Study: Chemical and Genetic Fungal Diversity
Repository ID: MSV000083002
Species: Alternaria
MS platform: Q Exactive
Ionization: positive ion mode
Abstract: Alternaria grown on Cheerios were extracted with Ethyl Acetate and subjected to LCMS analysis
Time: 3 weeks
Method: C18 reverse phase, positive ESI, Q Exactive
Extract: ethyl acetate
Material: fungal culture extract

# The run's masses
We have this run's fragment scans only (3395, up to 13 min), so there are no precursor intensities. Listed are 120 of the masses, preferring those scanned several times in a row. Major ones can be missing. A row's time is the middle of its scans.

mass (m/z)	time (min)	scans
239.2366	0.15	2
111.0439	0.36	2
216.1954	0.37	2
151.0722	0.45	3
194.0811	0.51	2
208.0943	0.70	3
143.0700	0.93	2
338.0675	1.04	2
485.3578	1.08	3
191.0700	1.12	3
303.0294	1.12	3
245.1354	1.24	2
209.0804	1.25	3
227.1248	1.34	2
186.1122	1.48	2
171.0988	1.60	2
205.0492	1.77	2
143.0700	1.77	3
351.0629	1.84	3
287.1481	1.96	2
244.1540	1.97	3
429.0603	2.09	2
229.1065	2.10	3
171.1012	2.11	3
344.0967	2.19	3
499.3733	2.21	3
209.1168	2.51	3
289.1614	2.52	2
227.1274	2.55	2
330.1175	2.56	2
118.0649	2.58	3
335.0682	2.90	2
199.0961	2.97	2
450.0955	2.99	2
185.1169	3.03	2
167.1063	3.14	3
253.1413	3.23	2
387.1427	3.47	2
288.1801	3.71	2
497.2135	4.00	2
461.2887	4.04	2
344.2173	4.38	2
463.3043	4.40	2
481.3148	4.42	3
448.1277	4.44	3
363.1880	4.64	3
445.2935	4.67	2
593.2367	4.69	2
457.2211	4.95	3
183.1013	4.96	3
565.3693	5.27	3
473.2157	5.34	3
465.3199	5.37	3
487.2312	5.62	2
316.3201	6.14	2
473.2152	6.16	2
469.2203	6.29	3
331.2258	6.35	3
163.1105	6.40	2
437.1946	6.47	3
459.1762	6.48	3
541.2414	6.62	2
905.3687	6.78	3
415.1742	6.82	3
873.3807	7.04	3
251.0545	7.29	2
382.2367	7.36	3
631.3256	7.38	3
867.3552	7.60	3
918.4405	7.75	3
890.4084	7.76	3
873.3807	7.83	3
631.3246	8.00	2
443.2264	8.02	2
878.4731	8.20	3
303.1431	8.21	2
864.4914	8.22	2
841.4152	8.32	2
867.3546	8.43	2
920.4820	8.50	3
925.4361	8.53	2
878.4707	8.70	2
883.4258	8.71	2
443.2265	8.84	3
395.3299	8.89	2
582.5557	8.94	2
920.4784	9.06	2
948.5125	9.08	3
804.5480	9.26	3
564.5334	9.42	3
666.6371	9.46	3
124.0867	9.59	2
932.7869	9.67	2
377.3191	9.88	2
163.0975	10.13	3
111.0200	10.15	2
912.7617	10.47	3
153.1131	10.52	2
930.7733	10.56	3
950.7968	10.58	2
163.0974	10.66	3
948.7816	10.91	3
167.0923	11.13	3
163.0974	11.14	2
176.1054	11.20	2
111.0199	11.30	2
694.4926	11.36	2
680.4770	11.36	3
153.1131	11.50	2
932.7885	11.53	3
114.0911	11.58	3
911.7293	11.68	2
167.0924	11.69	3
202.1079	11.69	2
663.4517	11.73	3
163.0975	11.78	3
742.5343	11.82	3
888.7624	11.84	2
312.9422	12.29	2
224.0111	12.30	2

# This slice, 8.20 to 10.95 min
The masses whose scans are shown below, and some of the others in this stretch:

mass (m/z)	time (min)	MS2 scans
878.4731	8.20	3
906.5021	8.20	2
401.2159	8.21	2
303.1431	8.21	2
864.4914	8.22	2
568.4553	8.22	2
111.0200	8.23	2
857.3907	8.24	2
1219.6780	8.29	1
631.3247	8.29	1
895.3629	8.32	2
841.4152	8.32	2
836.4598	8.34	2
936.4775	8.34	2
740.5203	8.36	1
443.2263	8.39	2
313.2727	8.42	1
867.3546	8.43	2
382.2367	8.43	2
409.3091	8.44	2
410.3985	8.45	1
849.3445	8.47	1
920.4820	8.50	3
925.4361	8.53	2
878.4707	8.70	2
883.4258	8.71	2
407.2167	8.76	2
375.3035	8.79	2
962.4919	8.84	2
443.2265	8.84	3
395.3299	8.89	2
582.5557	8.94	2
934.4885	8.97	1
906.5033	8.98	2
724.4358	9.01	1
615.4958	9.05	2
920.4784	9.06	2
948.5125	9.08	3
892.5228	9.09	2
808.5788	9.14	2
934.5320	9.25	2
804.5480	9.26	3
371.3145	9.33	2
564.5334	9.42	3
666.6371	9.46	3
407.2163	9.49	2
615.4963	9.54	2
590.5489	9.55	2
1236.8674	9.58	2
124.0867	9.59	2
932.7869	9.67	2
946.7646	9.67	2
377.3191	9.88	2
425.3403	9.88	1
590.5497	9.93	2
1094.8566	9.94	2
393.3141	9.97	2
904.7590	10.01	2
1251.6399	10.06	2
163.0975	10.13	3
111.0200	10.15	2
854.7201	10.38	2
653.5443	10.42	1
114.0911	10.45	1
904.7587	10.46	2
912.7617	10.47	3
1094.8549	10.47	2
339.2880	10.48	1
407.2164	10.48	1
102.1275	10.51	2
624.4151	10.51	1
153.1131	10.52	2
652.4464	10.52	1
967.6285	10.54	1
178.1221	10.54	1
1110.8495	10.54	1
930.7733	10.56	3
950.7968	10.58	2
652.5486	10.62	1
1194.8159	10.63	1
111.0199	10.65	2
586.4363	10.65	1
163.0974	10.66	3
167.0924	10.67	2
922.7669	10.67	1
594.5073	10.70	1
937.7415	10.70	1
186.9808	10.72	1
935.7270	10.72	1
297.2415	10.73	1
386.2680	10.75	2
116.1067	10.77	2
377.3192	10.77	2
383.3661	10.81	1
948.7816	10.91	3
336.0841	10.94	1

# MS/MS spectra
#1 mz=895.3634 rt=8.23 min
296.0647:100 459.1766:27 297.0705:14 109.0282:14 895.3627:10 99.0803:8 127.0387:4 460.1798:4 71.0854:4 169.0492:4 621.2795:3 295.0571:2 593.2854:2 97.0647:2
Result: By mass alone: 109.0282 C6H5O2+, 99.0803 C6H11O+.

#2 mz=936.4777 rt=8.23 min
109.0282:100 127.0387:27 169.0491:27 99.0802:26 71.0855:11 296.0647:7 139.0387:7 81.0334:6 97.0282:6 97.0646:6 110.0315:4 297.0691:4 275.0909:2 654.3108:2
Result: Best ion formula, uncertain: C44H74NO20+. (p = 0.70).
Peak assignments: 71.0855 C5H11+; 81.0334 C5H5O+; 97.0282 C5H5O2+; 97.0646 C6H9O+; 99.0802 C6H11O+; 109.0282 C6H5O2+; 127.0387 C6H7O3+; 139.0387 C7H7O3+; 169.0491 C8H9O4+

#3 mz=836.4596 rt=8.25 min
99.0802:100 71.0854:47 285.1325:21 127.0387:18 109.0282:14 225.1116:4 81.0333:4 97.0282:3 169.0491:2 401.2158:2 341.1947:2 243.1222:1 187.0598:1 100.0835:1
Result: By mass alone: 127.0387 C6H7O3+, 109.0282 C6H5O2+, 99.0802 C6H11O+, 71.0854 C5H11+.

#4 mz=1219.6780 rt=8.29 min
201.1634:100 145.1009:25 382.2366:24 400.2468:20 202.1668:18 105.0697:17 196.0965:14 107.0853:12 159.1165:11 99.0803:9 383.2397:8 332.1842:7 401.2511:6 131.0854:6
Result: By mass alone: 159.1165 C12H15+, 145.1009 C11H13+, 131.0854 C10H11+, 107.0853 C8H11+, 105.0697 C8H9+, 99.0803 C6H11O+.

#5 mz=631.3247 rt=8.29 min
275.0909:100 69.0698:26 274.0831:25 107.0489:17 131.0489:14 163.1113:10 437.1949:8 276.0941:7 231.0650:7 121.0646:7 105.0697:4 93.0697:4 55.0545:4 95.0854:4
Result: Formula candidates: C38H47O8+ 0.56; C30H51N2O10S+ 0.14. Top candidate: [M+H]+ of C38H46O8. If C38H47O8+: assigned ions: 437.1949 C26H29O6+, 275.0909 C15H15O5+, 231.0650 C13H11O4+, 163.1113 C11H15O+, 131.0489 C9H7O+, 121.0646 C8H9O+, 107.0489 C7H7O+, 105.0697 C8H9+, 69.0698 C5H9+.

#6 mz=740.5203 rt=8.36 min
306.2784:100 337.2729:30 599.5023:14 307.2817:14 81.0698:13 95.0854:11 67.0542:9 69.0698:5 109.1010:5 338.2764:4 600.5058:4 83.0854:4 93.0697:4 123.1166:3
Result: Tentatively LNAPE 18:2/N-18:2, CCCCCC=CCC=CCCCCCCCC(=O)NCCOP(=O)(O)OCC(O)COC(=O)CCCCCCCC=CCC=CCCCCC or a related isomer (C41H74NO8P, [M+H]+). (p = 0.62). Likely class: Glycerophospholipids.
Peak assignments: 67.0542 C5H7+; 69.0698 C5H9+; 81.0698 C6H9+; 95.0854 C7H11+; 109.1010 C8H13+; 306.2784 C20H36NO+; 337.2729 C21H37O3+; 599.5023 C39H67O4+

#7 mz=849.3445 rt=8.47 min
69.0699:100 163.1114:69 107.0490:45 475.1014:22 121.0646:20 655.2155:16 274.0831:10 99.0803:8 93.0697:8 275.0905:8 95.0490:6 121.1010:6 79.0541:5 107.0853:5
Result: By mass alone: 163.1114 C11H15O+, 121.0646 C8H9O+, 107.0853 C8H11+, 107.0490 C7H7O+, 99.0803 C6H11O+, 95.0490 C6H7O+, 93.0697 C7H9+, 79.0541 C6H7+, 69.0699 C5H9+.

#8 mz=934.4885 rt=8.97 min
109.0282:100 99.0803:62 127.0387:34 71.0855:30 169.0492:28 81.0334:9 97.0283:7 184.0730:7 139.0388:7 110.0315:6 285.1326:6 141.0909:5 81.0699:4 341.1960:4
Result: By mass alone: 169.0492 C8H9O4+, 141.0909 C8H13O2+, 139.0388 C7H7O3+, 127.0387 C6H7O3+, 109.0282 C6H5O2+, 99.0803 C6H11O+, 97.0283 C5H5O2+, 81.0334 C5H5O+, 71.0855 C5H11+.

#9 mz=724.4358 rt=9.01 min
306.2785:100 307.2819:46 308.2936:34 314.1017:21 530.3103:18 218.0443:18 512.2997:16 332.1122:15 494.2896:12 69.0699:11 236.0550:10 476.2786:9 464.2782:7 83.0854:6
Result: By mass alone: 83.0854 C6H11+, 69.0699 C5H9+.

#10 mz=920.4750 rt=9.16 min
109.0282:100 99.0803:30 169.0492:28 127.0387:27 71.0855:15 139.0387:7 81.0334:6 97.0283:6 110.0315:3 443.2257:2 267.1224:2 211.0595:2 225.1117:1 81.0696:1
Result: By mass alone: 169.0492 C8H9O4+, 139.0387 C7H7O3+, 127.0387 C6H7O3+, 109.0282 C6H5O2+, 99.0803 C6H11O+, 97.0283 C5H5O2+, 81.0334 C5H5O+, 71.0855 C5H11+.

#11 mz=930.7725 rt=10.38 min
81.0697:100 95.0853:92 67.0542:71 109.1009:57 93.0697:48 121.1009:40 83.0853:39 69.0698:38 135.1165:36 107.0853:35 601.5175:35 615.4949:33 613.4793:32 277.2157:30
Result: C57H104NO8+; most likely C57H100O8 as [M+NH4]+. No structure assigned. (p = 0.87).
Peak assignments: 67.0542 C5H7+; 69.0698 C5H9+; 81.0697 C6H9+; 83.0853 C6H11+; 93.0697 C7H9+; 95.0853 C7H11+; 107.0853 C8H11+; 109.1009 C8H13+; 135.1165 C10H15+; 277.2157 C18H29O2+; 601.5175 C39H69O4+; 613.4793 C39H65O5+; 615.4949 C39H67O5+

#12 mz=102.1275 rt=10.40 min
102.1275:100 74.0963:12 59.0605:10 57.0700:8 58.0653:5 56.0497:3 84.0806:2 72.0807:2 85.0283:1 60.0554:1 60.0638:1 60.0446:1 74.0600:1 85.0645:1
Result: Tentatively Triethylamine, CCN(CC)CC (C6H15N, [M+H]+). (p = 0.61). Likely class: Organonitrogen compounds.
Peak assignments: 57.0700 C4H9+; 58.0653 C3H8N+; 72.0807 C4H10N+; 74.0963 C4H12N+; 102.1275 precursor
Candidates for C6H15N [M+H]+, with the chance of each: Triethylamine, CCN(CC)CC, p=61%; N,N-dimethylbutylamine, CCCCN(C)C, p=4%; hexylamine, CCCCCCN, p=3%; none of these, p=32%

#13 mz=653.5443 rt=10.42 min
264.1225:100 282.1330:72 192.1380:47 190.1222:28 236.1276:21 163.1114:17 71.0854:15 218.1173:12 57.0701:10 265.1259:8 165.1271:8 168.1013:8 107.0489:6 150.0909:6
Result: Best ion formula, uncertain: C38H73N2O6+. This spectrum alone may not be enough to confirm it. (p = 0.59).
Peak assignments: 57.0701 C4H9+; 71.0854 C5H11+; 107.0489 C7H7O+; 150.0909 C9H12NO+; 163.1114 C11H15O+; 165.1271 C11H17O+; 168.1013 C9H14NO2+; 190.1222 C12H16NO+; 192.1380 C12H18NO+; 218.1173 C13H16NO2+; 236.1276 C13H18NO3+; 264.1225 C14H18NO4+; 282.1330 C14H20NO5+

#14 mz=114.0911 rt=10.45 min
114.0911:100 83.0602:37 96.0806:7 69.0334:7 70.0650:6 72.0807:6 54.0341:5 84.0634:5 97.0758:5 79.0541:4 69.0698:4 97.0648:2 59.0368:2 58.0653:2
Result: C6H12NO+; most likely C6H11NO as [M+H]+. No structure assigned.

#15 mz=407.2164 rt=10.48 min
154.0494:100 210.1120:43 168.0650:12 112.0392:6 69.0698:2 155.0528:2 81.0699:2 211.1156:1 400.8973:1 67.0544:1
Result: Formula candidates: C21H31N2O6+ 0.70. Top candidate: [M+H]+ of C21H30N2O6. If C21H31N2O6+: assigned ions: 210.1120 C11H16NO3+, 168.0650 C8H10NO3+, 154.0494 C7H8NO3+, 112.0392 C5H6NO2+.

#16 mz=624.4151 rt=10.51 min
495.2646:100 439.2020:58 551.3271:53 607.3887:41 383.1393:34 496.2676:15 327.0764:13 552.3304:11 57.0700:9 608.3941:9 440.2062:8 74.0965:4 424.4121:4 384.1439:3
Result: Best ion formula, uncertain: C38H59NO4P+. (p = 0.64).
Peak assignments: 57.0700 C4H9+; 327.0764 C18H16O4P+; 383.1393 C22H24O4P+; 439.2020 C26H32O4P+; 495.2646 C30H40O4P+; 551.3271 C34H48O4P+; 607.3887 C38H56O4P+
Candidates for C38H55O4P [M+NH4]+, with the chance of each: CC(C)(C)c1ccc(OP(=O)(Oc2ccc(C(C)(C)C)cc2C(C)(C)C)Oc2ccc(C(C)(C)C)cc2C(C)(C)C)cc1 (in silico), p=17%; none of these, p=83%

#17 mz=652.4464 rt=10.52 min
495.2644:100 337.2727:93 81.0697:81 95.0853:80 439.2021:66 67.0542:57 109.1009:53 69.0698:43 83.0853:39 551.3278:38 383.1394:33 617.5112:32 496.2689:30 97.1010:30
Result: By mass alone: 109.1009 C8H13+, 97.1010 C7H13+, 95.0853 C7H11+, 83.0853 C6H11+, 81.0697 C6H9+, 69.0698 C5H9+, 67.0542 C5H7+.

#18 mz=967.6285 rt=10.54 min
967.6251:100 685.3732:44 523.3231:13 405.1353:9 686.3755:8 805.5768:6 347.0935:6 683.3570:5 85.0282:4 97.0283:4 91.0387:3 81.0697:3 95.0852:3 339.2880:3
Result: Mass differences fit C6H10O5 to 805.5768. By mass alone: 97.0283 C5H5O2+, 95.0852 C7H11+, 91.0387 C3H7O3+, 85.0282 C4H5O2+, 81.0697 C6H9+.

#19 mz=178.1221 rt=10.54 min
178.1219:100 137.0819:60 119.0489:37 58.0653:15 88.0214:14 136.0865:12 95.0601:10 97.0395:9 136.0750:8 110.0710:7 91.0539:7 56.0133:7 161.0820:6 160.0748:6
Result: Best ion formula, uncertain: C11H16NO+.

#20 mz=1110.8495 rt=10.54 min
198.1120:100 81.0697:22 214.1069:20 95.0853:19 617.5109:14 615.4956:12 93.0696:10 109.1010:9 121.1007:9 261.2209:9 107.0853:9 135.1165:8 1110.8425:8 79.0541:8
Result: By mass alone: 135.1165 C10H15+, 109.1010 C8H13+, 107.0853 C8H11+, 95.0853 C7H11+, 93.0696 C7H9+, 81.0697 C6H9+, 79.0541 C6H7+.

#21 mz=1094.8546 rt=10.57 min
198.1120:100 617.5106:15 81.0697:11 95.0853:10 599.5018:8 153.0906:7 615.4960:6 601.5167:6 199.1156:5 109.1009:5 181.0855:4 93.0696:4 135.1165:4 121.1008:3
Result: By mass alone: 109.1009 C8H13+, 95.0853 C7H11+, 81.0697 C6H9+.

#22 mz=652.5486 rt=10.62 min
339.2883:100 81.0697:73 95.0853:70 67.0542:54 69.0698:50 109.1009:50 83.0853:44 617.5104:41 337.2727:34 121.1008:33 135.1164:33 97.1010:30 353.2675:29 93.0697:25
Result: Best ion formula, uncertain: C39H74NO6+.
Peak assignments: 67.0542 C5H7+; 69.0698 C5H9+; 81.0697 C6H9+; 83.0853 C6H11+; 93.0697 C7H9+; 95.0853 C7H11+; 97.1010 C7H13+; 109.1009 C8H13+; 135.1164 C10H15+; 337.2727 C21H37O3+; 339.2883 C21H39O3+; 353.2675 C21H37O4+; 617.5104 C39H69O5+

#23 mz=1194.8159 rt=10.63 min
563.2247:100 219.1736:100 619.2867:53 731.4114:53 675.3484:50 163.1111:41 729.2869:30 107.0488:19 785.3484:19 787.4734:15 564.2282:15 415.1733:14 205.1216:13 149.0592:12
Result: Best ion formula, uncertain: C73H112NO12+. (p = 0.69).
Peak assignments: 107.0488 C7H7O+; 149.0592 C9H9O2+; 163.1111 C11H15O+; 205.1216 C13H17O2+; 219.1736 C15H23O+; 415.1733 C23H27O7+; 729.2869 C41H45O12+; 731.4114 C44H59O9+; 787.4734 C48H67O9+

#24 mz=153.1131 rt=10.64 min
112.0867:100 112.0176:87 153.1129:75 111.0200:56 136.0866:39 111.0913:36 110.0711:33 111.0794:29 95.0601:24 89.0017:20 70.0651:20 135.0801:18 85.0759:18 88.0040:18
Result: The ion is C7H13N4+.

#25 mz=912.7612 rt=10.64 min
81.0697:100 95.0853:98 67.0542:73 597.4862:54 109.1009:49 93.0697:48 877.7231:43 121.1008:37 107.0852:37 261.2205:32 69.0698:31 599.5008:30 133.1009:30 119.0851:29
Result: Best ion formula, uncertain: C57H102NO7+.
Peak assignments: 67.0542 C5H7+; 69.0698 C5H9+; 81.0697 C6H9+; 93.0697 C7H9+; 95.0853 C7H11+; 107.0852 C8H11+; 109.1009 C8H13+; 119.0851 C9H11+; 133.1009 C10H13+; 261.2205 C18H29O+; 597.4862 C39H65O4+; 599.5008 C39H67O4+; 877.7231 C57H97O6+

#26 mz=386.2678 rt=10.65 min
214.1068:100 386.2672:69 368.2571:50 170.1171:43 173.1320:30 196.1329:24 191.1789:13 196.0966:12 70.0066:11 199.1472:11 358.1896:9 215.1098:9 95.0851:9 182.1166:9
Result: C24H36NO3+; most likely C24H35NO3 as [M+H]+. No structure assigned. (p = 0.91).
Peak assignments: 95.0851 C7H11+; 170.1171 C9H16NO2+; 173.1320 C13H17+; 182.1166 C10H16NO2+; 191.1789 C14H23+; 196.0966 C10H14NO3+; 196.1329 C11H18NO2+; 199.1472 C15H19+; 368.2571 C24H34NO2+; 386.2672 precursor

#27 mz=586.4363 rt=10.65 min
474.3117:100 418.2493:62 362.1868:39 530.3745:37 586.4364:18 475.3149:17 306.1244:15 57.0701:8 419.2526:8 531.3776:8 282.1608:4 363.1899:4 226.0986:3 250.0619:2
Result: C36H61NO3P+; most likely C36H60NO3P as [M+H]+. No structure assigned. (p = 0.83). Likely class: Benzene and substituted derivatives.
Peak assignments: 57.0701 C4H9+; 306.1244 C16H21NO3P+; 362.1868 C20H29NO3P+; 418.2493 C24H37NO3P+; 474.3117 C28H45NO3P+; 530.3745 C32H53NO3P+; 586.4364 precursor
Candidates for C36H60NO3P [M+H]+, with the chance of each: CCCCN(CCCC)P(=O)(Oc1ccc(C(C)(C)C)cc1C(C)(C)C)Oc1ccc(C(C)(C)C)cc1C(C)(C)C (in silico), p=11%; CC(C)(C)c1cc(C(C)(C)C)c(OP(N)(=O)Oc2c(C(C)(C)C)cc(C(C)(C)C)cc2C(C)(C)C)c(C(C)(C)C)c1 (in silico), p=3%; none of these, p=86%

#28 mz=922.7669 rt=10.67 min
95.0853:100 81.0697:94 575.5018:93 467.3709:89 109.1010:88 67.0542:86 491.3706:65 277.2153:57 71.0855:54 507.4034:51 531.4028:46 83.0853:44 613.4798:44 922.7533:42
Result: Best ion formula, uncertain: C55H104NO9+.
Peak assignments: 67.0542 C5H7+; 71.0855 C5H11+; 81.0697 C6H9+; 83.0853 C6H11+; 95.0853 C7H11+; 109.1010 C8H13+; 277.2153 C18H29O2+; 467.3709 C28H51O5+; 491.3706 C30H51O5+; 507.4034 C31H55O5+; 575.5018 C37H67O4+

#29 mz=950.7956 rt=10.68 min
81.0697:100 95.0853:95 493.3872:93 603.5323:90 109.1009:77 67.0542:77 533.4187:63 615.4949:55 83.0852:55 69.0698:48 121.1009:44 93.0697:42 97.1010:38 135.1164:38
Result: Best ion formula, uncertain: C57H108NO9+.
Peak assignments: 67.0542 C5H7+; 69.0698 C5H9+; 81.0697 C6H9+; 83.0852 C6H11+; 93.0697 C7H9+; 95.0853 C7H11+; 97.1010 C7H13+; 109.1009 C8H13+; 135.1164 C10H15+; 493.3872 C30H53O5+; 533.4187 C33H57O5+; 603.5323 C39H71O4+

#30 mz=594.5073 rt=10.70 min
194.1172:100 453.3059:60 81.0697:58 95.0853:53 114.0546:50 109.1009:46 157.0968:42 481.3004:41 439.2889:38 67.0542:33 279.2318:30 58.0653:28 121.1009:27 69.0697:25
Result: Best ion formula, uncertain: C36H68NO5+. (p = 0.88).
Peak assignments: 67.0542 C5H7+; 69.0697 C5H9+; 81.0697 C6H9+; 95.0853 C7H11+; 109.1009 C8H13+; 194.1172 C11H16NO2+; 279.2318 C18H31O2+

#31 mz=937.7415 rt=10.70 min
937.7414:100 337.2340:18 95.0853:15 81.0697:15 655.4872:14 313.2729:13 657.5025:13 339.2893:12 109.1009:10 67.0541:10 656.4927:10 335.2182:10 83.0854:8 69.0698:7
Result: Best ion formula, uncertain: C57H102NaO8+.
Peak assignments: 67.0541 C5H7+; 69.0698 C5H9+; 81.0697 C6H9+; 83.0854 C6H11+; 95.0853 C7H11+; 109.1009 C8H13+; 313.2729 C19H37O3+; 335.2182 C18H32NaO4+; 337.2340 C18H34NaO4+; 339.2893 C21H39O3+; 655.4872 C39H68NaO6+; 937.7414 precursor

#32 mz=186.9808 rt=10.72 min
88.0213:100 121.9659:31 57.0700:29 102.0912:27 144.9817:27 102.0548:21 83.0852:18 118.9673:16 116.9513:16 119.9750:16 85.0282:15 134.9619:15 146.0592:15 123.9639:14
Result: Likely inorganic or metal-containing ion. This scan alone may not settle the call. (p = 0.78)

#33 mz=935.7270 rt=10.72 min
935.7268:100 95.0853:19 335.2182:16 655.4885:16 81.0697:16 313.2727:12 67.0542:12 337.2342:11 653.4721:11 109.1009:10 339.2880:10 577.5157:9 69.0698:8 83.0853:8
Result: Best ion formula, uncertain: C57H100NaO8+.
Peak assignments: 67.0542 C5H7+; 69.0698 C5H9+; 81.0697 C6H9+; 83.0853 C6H11+; 95.0853 C7H11+; 109.1009 C8H13+; 313.2727 C19H37O3+; 335.2182 C18H32NaO4+; 337.2342 C18H34NaO4+; 339.2880 C21H39O3+; 653.4721 C39H66NaO6+; 655.4885 C39H68NaO6+; 935.7268 precursor

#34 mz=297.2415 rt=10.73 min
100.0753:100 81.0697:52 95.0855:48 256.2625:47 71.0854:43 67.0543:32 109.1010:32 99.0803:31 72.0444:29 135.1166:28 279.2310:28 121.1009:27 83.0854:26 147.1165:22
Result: C18H33O3+; most likely C18H32O3 as [M+H]+. No structure assigned. (p = 0.74).
Peak assignments: 67.0543 C5H7+; 71.0854 C5H11+; 81.0697 C6H9+; 83.0854 C6H11+; 95.0855 C7H11+; 99.0803 C6H11O+; 109.1010 C8H13+; 135.1166 C10H15+; 147.1165 C11H15+; 279.2310 C18H31O2+

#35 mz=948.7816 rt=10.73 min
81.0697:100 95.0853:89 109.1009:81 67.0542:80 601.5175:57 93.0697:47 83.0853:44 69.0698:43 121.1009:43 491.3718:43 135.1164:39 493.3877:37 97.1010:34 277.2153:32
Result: Best ion formula, uncertain: C57H106NO9+.
Peak assignments: 67.0542 C5H7+; 69.0698 C5H9+; 81.0697 C6H9+; 83.0853 C6H11+; 93.0697 C7H9+; 95.0853 C7H11+; 97.1010 C7H13+; 109.1009 C8H13+; 135.1164 C10H15+; 277.2153 C18H29O2+; 491.3718 C30H51O5+; 493.3877 C30H53O5+; 601.5175 C39H69O4+

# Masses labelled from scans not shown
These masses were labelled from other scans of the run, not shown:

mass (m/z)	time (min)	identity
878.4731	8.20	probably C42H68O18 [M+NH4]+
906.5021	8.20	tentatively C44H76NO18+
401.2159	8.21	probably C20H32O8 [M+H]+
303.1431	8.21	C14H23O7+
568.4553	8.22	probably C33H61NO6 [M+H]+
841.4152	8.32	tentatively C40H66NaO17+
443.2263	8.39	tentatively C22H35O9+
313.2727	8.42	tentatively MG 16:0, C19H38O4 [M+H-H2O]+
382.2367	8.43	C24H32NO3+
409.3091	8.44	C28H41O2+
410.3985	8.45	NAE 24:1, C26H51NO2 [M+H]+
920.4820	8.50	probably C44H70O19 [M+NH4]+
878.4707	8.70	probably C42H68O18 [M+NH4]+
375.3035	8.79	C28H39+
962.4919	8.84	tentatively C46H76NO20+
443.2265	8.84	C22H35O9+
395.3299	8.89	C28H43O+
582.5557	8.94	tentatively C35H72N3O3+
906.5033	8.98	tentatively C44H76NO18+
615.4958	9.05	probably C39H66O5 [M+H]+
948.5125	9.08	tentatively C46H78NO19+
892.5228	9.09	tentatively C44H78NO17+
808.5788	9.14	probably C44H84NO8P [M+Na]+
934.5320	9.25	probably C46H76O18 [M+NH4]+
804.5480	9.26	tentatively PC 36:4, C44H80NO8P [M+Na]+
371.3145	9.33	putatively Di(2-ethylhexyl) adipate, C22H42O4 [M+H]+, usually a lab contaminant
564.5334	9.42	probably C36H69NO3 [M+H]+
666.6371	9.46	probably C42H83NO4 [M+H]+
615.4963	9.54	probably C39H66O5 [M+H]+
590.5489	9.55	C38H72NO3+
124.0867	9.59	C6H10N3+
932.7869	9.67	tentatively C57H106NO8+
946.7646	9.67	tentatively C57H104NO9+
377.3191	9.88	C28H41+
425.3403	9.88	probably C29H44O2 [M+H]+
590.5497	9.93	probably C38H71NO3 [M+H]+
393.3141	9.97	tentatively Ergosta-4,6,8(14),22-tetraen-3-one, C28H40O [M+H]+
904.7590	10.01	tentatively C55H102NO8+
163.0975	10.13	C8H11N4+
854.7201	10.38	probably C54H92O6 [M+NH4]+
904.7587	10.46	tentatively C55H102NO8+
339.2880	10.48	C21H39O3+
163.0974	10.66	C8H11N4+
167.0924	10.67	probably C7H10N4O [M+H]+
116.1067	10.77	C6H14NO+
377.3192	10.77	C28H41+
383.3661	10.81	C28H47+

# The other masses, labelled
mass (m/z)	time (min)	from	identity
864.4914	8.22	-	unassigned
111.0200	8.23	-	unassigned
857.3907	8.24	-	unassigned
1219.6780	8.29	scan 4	unassigned
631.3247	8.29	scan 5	unassigned
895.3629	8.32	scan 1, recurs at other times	unassigned (perhaps background, or a peak's tail)
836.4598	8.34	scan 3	unassigned
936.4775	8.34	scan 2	tentatively C44H74NO20+
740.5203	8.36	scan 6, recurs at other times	tentatively LNAPE 18:2/N-18:2 or an isomer, C41H74NO8P [M+H]+ (perhaps background, or a peak's tail)
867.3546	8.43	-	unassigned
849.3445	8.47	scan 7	unassigned
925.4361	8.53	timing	probably [M+Na]+ of the molecule that gives 920.4820 (C44H70O19)
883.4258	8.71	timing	probably [M+Na]+ of the molecule that gives 878.4707 (C42H68O18)
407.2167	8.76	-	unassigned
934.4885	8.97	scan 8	unassigned
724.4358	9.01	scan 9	unassigned
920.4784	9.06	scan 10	unassigned
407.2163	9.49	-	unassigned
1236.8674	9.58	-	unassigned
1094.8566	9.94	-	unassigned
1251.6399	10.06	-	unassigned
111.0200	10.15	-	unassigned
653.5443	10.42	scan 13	tentatively C38H73N2O6+
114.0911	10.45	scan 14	probably C6H11NO [M+H]+
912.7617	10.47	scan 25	tentatively C57H102NO7+
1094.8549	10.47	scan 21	unassigned
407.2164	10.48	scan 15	unassigned
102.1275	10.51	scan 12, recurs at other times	tentatively Triethylamine, C6H15N [M+H]+, usually a lab contaminant (perhaps background, or a peak's tail)
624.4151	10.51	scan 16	tentatively C38H59NO4P+
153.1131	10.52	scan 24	probably C7H13N4+
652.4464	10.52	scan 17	unassigned
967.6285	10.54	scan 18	unassigned
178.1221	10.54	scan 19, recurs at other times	tentatively C11H16NO+ (perhaps background, or a peak's tail)
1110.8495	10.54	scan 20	unassigned
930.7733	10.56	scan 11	probably C57H100O8 [M+NH4]+
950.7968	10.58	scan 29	tentatively C57H108NO9+
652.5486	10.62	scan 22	tentatively C39H74NO6+
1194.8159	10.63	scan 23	tentatively C73H112NO12+
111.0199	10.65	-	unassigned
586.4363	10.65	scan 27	probably C36H60NO3P [M+H]+
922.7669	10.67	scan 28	tentatively C55H104NO9+
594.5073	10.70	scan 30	tentatively C36H68NO5+
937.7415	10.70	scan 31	tentatively C57H102NaO8+
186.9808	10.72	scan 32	probably an inorganic or metal-containing ion
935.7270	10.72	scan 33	tentatively C57H100NaO8+
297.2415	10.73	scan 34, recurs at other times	probably C18H32O3 [M+H]+ (perhaps background, or a peak's tail)
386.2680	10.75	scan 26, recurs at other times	probably C24H35NO3 [M+H]+ (perhaps background, or a peak's tail)
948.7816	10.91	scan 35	tentatively C57H106NO9+
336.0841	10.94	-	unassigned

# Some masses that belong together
- At 8.50 min, 2 masses probably come from one molecule, C44H70O19: 920.4820 [M+NH4]+ and 925.4361 [M+Na]+.
- At 8.70 min, 2 masses probably come from one molecule, C42H68O18: 878.4707 [M+NH4]+ and 883.4258 [M+Na]+.